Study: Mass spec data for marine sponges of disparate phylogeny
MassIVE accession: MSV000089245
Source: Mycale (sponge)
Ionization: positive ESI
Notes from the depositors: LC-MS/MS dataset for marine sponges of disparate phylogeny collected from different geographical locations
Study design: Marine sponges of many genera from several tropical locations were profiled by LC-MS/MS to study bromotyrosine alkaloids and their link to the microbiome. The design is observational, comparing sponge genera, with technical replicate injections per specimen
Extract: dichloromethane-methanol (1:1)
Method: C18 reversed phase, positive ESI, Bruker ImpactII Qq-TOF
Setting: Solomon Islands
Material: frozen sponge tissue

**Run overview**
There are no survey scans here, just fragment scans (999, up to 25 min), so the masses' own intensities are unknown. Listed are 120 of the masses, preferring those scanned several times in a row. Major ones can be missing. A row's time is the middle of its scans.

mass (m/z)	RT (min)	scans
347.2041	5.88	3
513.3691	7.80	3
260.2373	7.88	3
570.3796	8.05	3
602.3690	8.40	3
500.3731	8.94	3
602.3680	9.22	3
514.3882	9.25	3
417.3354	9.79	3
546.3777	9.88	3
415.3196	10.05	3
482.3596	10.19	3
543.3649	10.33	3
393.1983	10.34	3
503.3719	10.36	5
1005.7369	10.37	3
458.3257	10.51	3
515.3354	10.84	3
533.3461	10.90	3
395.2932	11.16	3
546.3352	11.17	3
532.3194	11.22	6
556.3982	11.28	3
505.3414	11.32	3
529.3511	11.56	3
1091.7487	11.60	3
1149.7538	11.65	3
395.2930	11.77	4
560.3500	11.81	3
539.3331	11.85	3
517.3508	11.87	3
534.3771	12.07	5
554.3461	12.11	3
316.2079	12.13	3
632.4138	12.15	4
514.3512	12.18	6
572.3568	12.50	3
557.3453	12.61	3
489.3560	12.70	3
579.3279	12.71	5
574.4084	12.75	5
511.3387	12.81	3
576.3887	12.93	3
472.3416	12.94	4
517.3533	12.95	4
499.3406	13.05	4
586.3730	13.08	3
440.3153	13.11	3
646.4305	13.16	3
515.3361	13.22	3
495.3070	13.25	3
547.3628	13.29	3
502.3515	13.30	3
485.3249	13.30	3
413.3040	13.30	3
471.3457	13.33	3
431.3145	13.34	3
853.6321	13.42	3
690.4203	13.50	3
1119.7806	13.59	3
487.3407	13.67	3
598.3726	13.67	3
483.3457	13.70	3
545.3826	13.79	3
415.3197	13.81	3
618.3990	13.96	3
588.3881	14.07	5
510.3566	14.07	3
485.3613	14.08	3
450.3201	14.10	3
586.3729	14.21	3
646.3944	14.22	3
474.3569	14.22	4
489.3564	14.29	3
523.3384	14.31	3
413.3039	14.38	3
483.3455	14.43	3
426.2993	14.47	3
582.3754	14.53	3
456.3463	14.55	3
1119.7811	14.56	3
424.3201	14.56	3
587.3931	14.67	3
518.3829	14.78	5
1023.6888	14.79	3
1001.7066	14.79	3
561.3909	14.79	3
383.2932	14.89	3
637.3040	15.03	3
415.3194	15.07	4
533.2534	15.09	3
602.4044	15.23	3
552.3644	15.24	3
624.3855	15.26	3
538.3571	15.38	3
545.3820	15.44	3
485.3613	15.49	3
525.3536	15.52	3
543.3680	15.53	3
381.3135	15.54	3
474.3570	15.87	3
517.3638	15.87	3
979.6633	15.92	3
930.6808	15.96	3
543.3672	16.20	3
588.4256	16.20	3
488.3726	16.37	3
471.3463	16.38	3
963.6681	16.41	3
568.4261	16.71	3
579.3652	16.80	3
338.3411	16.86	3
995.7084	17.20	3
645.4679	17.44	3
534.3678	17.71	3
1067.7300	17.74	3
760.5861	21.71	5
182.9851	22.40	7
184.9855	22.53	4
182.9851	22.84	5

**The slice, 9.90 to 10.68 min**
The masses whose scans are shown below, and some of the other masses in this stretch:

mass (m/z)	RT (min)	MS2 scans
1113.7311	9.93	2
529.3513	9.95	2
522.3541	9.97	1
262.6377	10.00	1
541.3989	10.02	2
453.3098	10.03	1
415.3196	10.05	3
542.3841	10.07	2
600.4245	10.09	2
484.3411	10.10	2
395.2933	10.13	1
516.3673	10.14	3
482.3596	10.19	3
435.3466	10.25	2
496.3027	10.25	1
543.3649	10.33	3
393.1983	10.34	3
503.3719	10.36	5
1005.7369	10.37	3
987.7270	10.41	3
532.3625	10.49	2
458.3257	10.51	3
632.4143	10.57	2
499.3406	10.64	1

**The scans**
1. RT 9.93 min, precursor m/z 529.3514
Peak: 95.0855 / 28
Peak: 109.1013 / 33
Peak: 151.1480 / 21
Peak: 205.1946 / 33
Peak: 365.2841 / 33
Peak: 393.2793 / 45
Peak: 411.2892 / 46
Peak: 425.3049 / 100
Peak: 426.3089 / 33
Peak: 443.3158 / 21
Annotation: C32H49O6+; most likely C32H48O6 as [M+H]+. No structure assigned.
Structure candidates for C32H48O6 [M+H]+, most likely first:
- CCC1(C)CCCC2(C)C1CCC1(C)C2CC(OC(=O)CC(C)O)C2(C)C3=C(C=CC12)C(C)(OC)OC3=O (in silico), p=8%
- CCC(O)CC(=O)OC1CC2C3(C)CCCC(C)(CC)C3CCC2(C)C2C=CC3=C(C(=O)OC3(C)O)C12C, p=5%
- something else, p=87%
Peak formulas, by exact mass:
- 95.0855: C7H11+
- 109.1013: C8H13+
- 365.2841: C26H37O+
- 393.2793: C27H37O2+
- 411.2892: C27H39O3+
- 425.3049: C28H41O3+
- 443.3158: C28H43O4+

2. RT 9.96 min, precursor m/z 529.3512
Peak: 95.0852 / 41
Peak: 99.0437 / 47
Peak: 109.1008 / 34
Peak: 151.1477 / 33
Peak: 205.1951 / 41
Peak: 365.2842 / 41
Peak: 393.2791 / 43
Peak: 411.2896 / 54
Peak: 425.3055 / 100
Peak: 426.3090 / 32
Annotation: C32H49O6+; most likely C32H48O6 as [M+H]+. No structure assigned.
Structure candidates for C32H48O6 [M+H]+, most likely first:
- CCC1(C)CCCC2(C)C1CCC1(C)C2CC(OC(=O)CC(C)O)C2(C)C3=C(C=CC12)C(C)(OC)OC3=O (in silico), p=8%
- CCC(O)CC(=O)OC1CC2C3(C)CCCC(C)(CC)C3CCC2(C)C2C=CC3=C(C(=O)OC3(C)O)C12C, p=5%
- something else, p=87%
Peak formulas, by exact mass:
- 95.0852: C7H11+
- 99.0437: C5H7O2+
- 109.1008: C8H13+
- 365.2842: C26H37O+
- 393.2791: C27H37O2+
- 411.2896: C27H39O3+
- 425.3055: C28H41O3+

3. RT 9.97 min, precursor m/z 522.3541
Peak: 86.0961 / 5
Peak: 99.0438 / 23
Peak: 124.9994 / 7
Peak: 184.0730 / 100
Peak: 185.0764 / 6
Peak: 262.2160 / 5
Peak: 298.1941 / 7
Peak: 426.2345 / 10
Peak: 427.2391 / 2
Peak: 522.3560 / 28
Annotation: Composition C26H53NO7P+; not identified further. Likely class: Glycerophospholipids.
Peak formulas, by exact mass:
- 86.0961: C5H12N+
- 99.0438: C5H7O2+
- 124.9994: C2H6O4P+
- 184.0730: C5H15NO4P+
- 262.2160: C17H28NO+
- 522.3560: precursor

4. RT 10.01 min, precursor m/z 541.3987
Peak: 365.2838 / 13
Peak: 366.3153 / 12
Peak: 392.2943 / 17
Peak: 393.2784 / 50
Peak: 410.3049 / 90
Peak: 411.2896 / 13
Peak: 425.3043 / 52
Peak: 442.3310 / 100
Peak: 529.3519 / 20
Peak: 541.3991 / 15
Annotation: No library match. Ranked ion formulas (unconfirmed): C33H53N2O4+ 0.17.

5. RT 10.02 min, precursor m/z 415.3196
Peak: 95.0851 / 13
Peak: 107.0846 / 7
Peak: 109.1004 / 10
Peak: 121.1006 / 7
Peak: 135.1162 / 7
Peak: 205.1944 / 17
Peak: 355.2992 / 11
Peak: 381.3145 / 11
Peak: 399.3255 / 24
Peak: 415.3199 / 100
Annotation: Composition C27H43O3+; not identified further.
Peak formulas, by exact mass:
- 95.0851: C7H11+
- 107.0846: C8H11+
- 109.1004: C8H13+
- 355.2992: C25H39O+
- 415.3199: precursor

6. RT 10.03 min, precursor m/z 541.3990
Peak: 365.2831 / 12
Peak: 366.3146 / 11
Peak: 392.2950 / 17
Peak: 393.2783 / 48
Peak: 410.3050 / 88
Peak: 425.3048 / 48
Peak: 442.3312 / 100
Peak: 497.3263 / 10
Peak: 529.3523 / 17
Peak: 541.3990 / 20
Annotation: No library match. Ranked ion formulas (unconfirmed): C33H53N2O4+ 0.19.

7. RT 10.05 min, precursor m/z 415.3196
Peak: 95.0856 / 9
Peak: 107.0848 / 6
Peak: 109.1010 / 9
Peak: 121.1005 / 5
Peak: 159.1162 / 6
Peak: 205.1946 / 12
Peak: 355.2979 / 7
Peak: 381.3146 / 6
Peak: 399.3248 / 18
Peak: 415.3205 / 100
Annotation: Composition C27H43O3+; not identified further.
Peak formulas, by exact mass:
- 95.0856: C7H11+
- 107.0848: C8H11+
- 109.1010: C8H13+
- 159.1162: C12H15+
- 355.2979: C25H39O+
- 415.3205: precursor

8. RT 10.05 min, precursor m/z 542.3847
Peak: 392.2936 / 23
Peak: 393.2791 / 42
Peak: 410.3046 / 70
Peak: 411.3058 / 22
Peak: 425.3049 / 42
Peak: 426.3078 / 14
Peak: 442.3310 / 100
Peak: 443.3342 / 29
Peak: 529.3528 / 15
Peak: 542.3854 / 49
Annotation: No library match. Formula: undetermined.

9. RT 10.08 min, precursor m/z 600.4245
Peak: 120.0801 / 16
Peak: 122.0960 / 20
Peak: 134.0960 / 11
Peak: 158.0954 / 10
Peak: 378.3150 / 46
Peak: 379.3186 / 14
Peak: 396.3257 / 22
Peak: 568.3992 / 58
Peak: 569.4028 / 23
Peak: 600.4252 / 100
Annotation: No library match. Ranked ion formulas (unconfirmed): C36H58NO6+ 0.44. Losses from the precursor: CH4O to 568.3992. Low-mass fragments fit 134.0960 C9H12N+, 122.0960 C8H12N+, 120.0801 C8H10N+.

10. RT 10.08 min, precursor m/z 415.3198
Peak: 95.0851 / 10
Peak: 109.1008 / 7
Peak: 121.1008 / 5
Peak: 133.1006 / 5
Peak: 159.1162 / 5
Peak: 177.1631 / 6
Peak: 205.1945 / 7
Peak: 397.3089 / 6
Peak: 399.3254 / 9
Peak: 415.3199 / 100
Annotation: Composition C27H43O3+; not identified further.
Peak formulas, by exact mass:
- 95.0851: C7H11+
- 109.1008: C8H13+
- 133.1006: C10H13+
- 159.1162: C12H15+
- 177.1631: C13H21+
- 397.3089: C27H41O2+
- 415.3199: precursor

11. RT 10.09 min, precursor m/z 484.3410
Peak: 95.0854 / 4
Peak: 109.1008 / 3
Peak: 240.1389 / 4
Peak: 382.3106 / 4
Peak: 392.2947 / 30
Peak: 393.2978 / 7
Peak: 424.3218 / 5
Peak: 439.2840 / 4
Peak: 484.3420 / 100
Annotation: C30H46NO4+; most likely C30H45NO4 as [M+H]+. No structure assigned.
Peak formulas, by exact mass:
- 95.0854: C7H11+
- 109.1008: C8H13+
- 240.1389: C16H18NO+
- 382.3106: C26H40NO+
- 392.2947: C27H38NO+
- 424.3218: C28H42NO2+
- 439.2840: C28H39O4+
- 484.3420: precursor

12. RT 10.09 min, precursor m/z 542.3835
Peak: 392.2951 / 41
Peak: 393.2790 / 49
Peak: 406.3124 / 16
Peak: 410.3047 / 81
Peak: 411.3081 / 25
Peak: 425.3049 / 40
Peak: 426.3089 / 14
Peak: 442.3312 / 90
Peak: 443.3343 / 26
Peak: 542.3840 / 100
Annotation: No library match. Ranked ion formulas (unconfirmed): C33H52NO5+ 0.63. Under C33H52NO5+: fragment formulas: 442.3312 C28H44NO3+, 425.3049 C28H41O3+, 410.3047 C27H40NO2+, 406.3124 C28H40NO+, 393.2790 C27H37O2+, 392.2951 C27H38NO+.

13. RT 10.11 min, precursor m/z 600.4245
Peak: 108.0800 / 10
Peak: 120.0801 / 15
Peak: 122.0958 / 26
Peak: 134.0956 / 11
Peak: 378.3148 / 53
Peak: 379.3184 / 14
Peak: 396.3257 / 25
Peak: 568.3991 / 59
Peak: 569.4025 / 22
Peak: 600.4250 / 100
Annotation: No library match. Ranked ion formulas (unconfirmed): C36H58NO6+ 0.44. Losses from the precursor: CH4O to 568.3991. Low-mass fragments fit 134.0956 C9H12N+, 122.0958 C8H12N+, 120.0801 C8H10N+.

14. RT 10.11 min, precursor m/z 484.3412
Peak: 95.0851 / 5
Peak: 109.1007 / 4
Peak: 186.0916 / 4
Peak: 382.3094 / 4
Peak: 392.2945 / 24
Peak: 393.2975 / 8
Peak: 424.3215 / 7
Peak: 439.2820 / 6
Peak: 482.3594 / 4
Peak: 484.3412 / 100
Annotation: C30H46NO4+; most likely C30H45NO4 as [M+H]+. No structure assigned.
Peak formulas, by exact mass:
- 95.0851: C7H11+
- 109.1007: C8H13+
- 186.0916: C12H12NO+
- 382.3094: C26H40NO+
- 392.2945: C27H38NO+
- 424.3215: C28H42NO2+
- 439.2820: C28H39O4+
- 484.3412: precursor

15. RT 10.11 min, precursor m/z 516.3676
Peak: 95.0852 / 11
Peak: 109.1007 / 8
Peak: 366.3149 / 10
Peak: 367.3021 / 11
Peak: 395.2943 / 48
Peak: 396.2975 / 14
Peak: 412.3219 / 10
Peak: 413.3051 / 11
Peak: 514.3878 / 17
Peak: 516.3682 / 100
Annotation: Tentative composition C31H50NO5+.
Peak formulas, by exact mass:
- 95.0852: C7H11+
- 109.1007: C8H13+
- 366.3149: C26H40N+
- 395.2943: C27H39O2+
- 412.3219: C27H42NO2+
- 413.3051: C27H41O3+
- 516.3682: precursor

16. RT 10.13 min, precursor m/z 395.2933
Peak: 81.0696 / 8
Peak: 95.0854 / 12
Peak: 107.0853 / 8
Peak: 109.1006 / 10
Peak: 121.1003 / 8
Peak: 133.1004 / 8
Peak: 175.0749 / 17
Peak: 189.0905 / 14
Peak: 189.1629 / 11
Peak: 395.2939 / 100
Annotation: Tentative composition C27H39O2+.
Peak formulas, by exact mass:
- 81.0696: C6H9+
- 95.0854: C7H11+
- 107.0853: C8H11+
- 109.1006: C8H13+
- 133.1004: C10H13+
- 175.0749: C11H11O2+
- 189.0905: C12H13O2+
- 189.1629: C14H21+
- 395.2939: precursor

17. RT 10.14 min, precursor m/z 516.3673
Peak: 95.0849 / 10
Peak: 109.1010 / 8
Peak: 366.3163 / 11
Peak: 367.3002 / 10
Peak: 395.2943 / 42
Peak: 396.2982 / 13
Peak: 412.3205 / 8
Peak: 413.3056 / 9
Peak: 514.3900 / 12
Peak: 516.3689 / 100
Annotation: Tentative composition C31H50NO5+.
Peak formulas, by exact mass:
- 95.0849: C7H11+
- 109.1010: C8H13+
- 366.3163: C26H40N+
- 367.3002: C26H39O+
- 395.2943: C27H39O2+
- 412.3205: C27H42NO2+
- 413.3056: C27H41O3+
- 516.3689: precursor

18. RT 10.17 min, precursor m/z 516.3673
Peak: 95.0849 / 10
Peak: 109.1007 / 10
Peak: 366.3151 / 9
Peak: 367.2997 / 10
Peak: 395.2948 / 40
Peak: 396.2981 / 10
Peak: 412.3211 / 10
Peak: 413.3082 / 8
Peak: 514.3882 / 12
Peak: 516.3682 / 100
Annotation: Tentative composition C31H50NO5+.
Peak formulas, by exact mass:
- 95.0849: C7H11+
- 109.1007: C8H13+
- 366.3151: C26H40N+
- 367.2997: C26H39O+
- 395.2948: C27H39O2+
- 412.3211: C27H42NO2+
- 516.3682: precursor

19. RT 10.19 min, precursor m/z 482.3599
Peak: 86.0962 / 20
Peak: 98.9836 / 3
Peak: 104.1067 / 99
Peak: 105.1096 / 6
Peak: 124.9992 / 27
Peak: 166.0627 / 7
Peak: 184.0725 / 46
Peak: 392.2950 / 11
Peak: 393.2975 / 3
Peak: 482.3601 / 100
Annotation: [M+H]+ of LPC O-16:0, C24H52NO6P; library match, given at the level the spectrum supports. The spectrum gives chain length, not branching or attachment site. Class: ether lysophosphatidylcholine.
Peak formulas, by exact mass:
- 86.0962: C5H12N+
- 98.9836: H4O4P+
- 104.1067: C5H14NO+
- 124.9992: C2H6O4P+
- 166.0627: C5H13NO3P+
- 184.0725: C5H15NO4P+
- 482.3601: precursor

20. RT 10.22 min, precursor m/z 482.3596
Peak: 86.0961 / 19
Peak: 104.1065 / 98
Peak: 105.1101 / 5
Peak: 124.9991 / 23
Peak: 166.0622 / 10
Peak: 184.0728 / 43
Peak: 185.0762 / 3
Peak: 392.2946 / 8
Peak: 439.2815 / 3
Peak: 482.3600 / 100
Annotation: Lipid LPC O-16:0 (C24H52NO6P, [M+H]+), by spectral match. (ether lysophosphatidylcholine).
Peak formulas, by exact mass:
- 86.0961: C5H12N+
- 104.1065: C5H14NO+
- 124.9991: C2H6O4P+
- 166.0622: C5H13NO3P+
- 184.0728: C5H15NO4P+
- 482.3600: precursor

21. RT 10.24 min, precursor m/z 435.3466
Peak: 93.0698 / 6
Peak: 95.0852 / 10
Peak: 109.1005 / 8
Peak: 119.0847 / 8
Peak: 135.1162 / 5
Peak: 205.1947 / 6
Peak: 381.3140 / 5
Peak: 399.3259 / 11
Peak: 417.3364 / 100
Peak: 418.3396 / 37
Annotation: Composition C27H47O4+; not identified further.
Peak formulas, by exact mass:
- 93.0698: C7H9+
- 95.0852: C7H11+
- 109.1005: C8H13+
- 119.0847: C9H11+
- 381.3140: C27H41O+
- 399.3259: C27H43O2+
- 417.3364: C27H45O3+

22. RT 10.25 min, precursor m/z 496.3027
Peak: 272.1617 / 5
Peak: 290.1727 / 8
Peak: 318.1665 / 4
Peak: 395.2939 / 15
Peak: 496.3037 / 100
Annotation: C28H43NNaO5+; most likely C28H43NO5 as [M+Na]+. No structure assigned. A better scan would help confirm this.

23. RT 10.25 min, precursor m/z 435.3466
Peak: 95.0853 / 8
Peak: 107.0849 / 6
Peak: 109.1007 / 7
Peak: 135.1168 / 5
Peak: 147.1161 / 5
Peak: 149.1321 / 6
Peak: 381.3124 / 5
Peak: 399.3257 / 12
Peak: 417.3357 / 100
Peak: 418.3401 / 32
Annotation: Composition C27H47O4+; not identified further.
Peak formulas, by exact mass:
- 95.0853: C7H11+
- 107.0849: C8H11+
- 109.1007: C8H13+
- 147.1161: C11H15+
- 149.1321: C11H17+
- 381.3124: C27H41O+
- 399.3257: C27H43O2+
- 417.3357: C27H45O3+

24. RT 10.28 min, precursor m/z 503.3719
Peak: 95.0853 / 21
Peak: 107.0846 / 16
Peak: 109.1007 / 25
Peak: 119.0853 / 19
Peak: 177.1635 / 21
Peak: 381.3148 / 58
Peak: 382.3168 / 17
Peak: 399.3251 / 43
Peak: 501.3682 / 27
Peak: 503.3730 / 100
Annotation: Composition C31H51O5+; not identified further.
Peak formulas, by exact mass:
- 95.0853: C7H11+
- 107.0846: C8H11+
- 109.1007: C8H13+
- 119.0853: C9H11+
- 177.1635: C13H21+
- 381.3148: C27H41O+
- 399.3251: C27H43O2+

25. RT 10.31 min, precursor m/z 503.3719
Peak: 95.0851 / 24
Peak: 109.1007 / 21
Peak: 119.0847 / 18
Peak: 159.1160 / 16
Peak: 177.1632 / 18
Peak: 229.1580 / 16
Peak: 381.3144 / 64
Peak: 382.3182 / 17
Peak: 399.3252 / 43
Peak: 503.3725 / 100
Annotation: Composition C31H51O5+; not identified further.
Peak formulas, by exact mass:
- 95.0851: C7H11+
- 109.1007: C8H13+
- 119.0847: C9H11+
- 159.1160: C12H15+
- 177.1632: C13H21+
- 229.1580: C16H21O+
- 381.3144: C27H41O+
- 399.3252: C27H43O2+

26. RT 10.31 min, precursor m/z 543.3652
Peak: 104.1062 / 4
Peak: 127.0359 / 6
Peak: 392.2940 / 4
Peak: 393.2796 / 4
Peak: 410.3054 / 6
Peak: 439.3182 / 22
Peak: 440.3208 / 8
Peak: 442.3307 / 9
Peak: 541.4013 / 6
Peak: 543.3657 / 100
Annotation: C31H52NaO6+; most likely C31H52O6 as [M+Na]+. No structure assigned.
Peak formulas, by exact mass:
- 127.0359: C4H8NaO3+
- 543.3657: precursor

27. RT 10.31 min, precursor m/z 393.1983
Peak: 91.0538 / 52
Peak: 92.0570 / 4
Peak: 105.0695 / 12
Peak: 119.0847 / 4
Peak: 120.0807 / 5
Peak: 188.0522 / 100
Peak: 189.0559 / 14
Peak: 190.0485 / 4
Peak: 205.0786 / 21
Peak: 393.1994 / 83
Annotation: Tentative composition C24H29N2OS+.
Peak formulas, by exact mass:
- 91.0538: C7H7+
- 105.0695: C8H9+
- 119.0847: C9H11+
- 120.0807: C8H10N+
- 188.0522: C11H10NS+
- 205.0786: C11H13N2S+
- 393.1994: precursor

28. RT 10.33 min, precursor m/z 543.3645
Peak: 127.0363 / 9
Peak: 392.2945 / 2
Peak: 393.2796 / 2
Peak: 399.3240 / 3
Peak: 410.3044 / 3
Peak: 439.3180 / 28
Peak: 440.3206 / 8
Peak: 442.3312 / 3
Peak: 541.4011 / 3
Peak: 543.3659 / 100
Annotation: C31H52NaO6+; most likely C31H52O6 as [M+Na]+. No structure assigned.
Peak formulas, by exact mass:
- 127.0363: C4H8NaO3+
- 543.3659: precursor

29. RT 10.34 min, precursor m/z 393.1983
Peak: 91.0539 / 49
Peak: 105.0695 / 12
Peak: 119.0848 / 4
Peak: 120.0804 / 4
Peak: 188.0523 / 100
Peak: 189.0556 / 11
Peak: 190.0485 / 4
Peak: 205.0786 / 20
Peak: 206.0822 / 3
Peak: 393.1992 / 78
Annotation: Tentative composition C24H29N2OS+.
Peak formulas, by exact mass:
- 91.0539: C7H7+
- 105.0695: C8H9+
- 188.0523: C11H10NS+
- 205.0786: C11H13N2S+
- 393.1992: precursor

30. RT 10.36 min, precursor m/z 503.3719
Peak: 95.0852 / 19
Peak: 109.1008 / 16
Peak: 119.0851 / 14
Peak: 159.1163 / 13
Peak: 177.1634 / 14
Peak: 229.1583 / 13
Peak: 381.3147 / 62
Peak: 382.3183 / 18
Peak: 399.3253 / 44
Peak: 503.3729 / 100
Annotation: Composition C31H51O5+; not identified further.
Peak formulas, by exact mass:
- 95.0852: C7H11+
- 109.1008: C8H13+
- 119.0851: C9H11+
- 159.1163: C12H15+
- 177.1634: C13H21+
- 229.1583: C16H21O+
- 381.3147: C27H41O+
- 399.3253: C27H43O2+
- 503.3729: precursor

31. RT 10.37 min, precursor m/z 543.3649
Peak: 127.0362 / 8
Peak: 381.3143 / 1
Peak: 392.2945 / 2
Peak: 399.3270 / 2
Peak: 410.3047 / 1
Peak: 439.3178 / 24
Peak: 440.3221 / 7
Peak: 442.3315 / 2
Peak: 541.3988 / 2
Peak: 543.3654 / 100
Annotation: C31H52NaO6+; most likely C31H52O6 as [M+Na]+. No structure assigned.
Peak formulas, by exact mass:
- 127.0362: C4H8NaO3+
- 399.3270: C27H43O2+
- 543.3654: precursor

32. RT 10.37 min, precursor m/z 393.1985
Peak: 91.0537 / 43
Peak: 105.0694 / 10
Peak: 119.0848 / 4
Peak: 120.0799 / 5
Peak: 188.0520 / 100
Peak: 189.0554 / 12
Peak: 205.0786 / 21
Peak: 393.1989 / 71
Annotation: Tentative composition C24H29N2OS+.
Peak formulas, by exact mass:
- 91.0537: C7H7+
- 105.0694: C8H9+
- 119.0848: C9H11+
- 120.0799: C8H10N+
- 188.0520: C11H10NS+
- 205.0786: C11H13N2S+
- 393.1989: precursor

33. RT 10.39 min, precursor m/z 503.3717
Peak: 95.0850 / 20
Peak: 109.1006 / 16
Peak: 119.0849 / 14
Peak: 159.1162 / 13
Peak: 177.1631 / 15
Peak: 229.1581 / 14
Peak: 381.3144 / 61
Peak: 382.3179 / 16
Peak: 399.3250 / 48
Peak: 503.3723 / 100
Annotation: Composition C31H51O5+; not identified further.
Peak formulas, by exact mass:
- 95.0850: C7H11+
- 109.1006: C8H13+
- 119.0849: C9H11+
- 159.1162: C12H15+
- 177.1631: C13H21+
- 229.1581: C16H21O+
- 381.3144: C27H41O+
- 399.3250: C27H43O2+
- 503.3723: precursor

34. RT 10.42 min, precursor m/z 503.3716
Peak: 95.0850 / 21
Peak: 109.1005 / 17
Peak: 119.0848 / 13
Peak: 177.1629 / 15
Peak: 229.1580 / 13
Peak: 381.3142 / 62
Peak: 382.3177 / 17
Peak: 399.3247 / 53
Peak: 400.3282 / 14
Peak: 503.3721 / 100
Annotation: Composition C31H51O5+; not identified further.
Peak formulas, by exact mass:
- 95.0850: C7H11+
- 109.1005: C8H13+
- 119.0848: C9H11+
- 177.1629: C13H21+
- 229.1580: C16H21O+
- 381.3142: C27H41O+
- 399.3247: C27H43O2+
- 503.3721: precursor

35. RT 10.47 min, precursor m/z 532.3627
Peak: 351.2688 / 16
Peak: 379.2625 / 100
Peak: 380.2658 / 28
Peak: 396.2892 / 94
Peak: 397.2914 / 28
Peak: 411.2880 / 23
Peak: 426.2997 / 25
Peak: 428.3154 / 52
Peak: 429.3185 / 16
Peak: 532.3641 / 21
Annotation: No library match. Formula: undetermined.

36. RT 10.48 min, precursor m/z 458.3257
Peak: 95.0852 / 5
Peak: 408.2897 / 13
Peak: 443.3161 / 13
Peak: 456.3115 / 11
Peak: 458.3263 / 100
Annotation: Tentative composition C28H44NO4+.

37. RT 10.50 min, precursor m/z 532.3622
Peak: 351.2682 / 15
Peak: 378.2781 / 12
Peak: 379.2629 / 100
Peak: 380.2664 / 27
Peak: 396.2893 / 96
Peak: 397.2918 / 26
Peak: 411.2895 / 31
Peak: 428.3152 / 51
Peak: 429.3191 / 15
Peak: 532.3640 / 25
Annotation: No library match. Formula: undetermined.

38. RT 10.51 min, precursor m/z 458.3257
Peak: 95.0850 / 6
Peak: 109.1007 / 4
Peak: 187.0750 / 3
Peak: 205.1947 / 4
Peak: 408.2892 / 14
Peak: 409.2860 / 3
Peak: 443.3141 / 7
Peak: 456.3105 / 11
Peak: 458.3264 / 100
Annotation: Tentative composition C28H44NO4+. A better scan would help confirm this.
Peak formulas, by exact mass:
- 95.0850: C7H11+
- 109.1007: C8H13+
- 187.0750: C12H11O2+
- 408.2892: C27H38NO2+
- 458.3264: precursor

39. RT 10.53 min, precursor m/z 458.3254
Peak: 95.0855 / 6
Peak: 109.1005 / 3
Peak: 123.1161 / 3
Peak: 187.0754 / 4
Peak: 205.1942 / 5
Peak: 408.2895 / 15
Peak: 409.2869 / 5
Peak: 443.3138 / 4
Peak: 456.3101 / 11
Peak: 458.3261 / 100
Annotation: Tentative composition C28H44NO4+. A better scan would help confirm this.
Peak formulas, by exact mass:
- 95.0855: C7H11+
- 109.1005: C8H13+
- 187.0754: C12H11O2+
- 408.2895: C27H38NO2+
- 458.3261: precursor

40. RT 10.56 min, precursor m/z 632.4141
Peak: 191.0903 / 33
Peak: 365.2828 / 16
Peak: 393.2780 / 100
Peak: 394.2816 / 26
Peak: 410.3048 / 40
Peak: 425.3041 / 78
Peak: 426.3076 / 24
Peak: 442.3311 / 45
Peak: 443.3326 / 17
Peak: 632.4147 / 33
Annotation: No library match. Ranked ion formulas (unconfirmed): C36H58NO8+ 0.47.

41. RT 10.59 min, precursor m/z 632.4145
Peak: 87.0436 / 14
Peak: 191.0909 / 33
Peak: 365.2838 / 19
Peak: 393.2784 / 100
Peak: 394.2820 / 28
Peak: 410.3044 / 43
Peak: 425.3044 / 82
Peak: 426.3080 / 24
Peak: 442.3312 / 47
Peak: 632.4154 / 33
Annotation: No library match. Ranked ion formulas (unconfirmed): C36H58NO8+ 0.48. Low-mass fragments fit 87.0436 C4H7O2+.

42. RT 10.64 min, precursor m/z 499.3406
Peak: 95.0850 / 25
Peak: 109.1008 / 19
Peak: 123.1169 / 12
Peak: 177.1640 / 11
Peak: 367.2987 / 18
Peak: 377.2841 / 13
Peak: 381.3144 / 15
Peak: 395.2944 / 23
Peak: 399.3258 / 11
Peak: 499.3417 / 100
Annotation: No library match. Ranked ion formulas (unconfirmed): C31H47O5+ 0.61. Under C31H47O5+: peaks explained: 399.3258 C27H43O2+, 395.2944 C27H39O2+, 381.3144 C27H41O+, 377.2841 C27H37O+, 367.2987 C26H39O+, 177.1640 C13H21+, 109.1008 C8H13+, 95.0850 C7H11+. Losses from the precursor: C5H8O4 to 367.2987.

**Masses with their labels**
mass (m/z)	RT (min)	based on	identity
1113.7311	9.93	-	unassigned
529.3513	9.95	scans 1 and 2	probably C32H48O6 [M+H]+
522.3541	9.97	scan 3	C26H53NO7P+
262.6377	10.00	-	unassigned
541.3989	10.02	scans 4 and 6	unassigned
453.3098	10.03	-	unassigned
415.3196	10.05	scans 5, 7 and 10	C27H43O3+
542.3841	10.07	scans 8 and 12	unassigned
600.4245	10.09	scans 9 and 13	unassigned
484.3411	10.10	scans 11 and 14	probably C30H45NO4 [M+H]+
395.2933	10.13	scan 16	tentatively C27H39O2+
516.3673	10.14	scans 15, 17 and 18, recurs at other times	tentatively C31H50NO5+ (perhaps background, or a peak's tail)
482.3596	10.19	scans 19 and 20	putatively LPC O-16:0, C24H52NO6P [M+H]+
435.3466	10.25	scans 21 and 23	C27H47O4+
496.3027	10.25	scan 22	probably C28H43NO5 [M+Na]+
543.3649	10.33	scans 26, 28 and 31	probably C31H52O6 [M+Na]+
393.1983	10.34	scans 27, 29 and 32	tentatively C24H29N2OS+
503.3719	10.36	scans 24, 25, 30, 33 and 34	C31H51O5+
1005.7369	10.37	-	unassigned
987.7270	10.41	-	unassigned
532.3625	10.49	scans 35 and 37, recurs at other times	unassigned (perhaps background, or a peak's tail)
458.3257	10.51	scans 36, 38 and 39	tentatively C28H44NO4+
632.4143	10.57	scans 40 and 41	unassigned
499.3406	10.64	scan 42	unassigned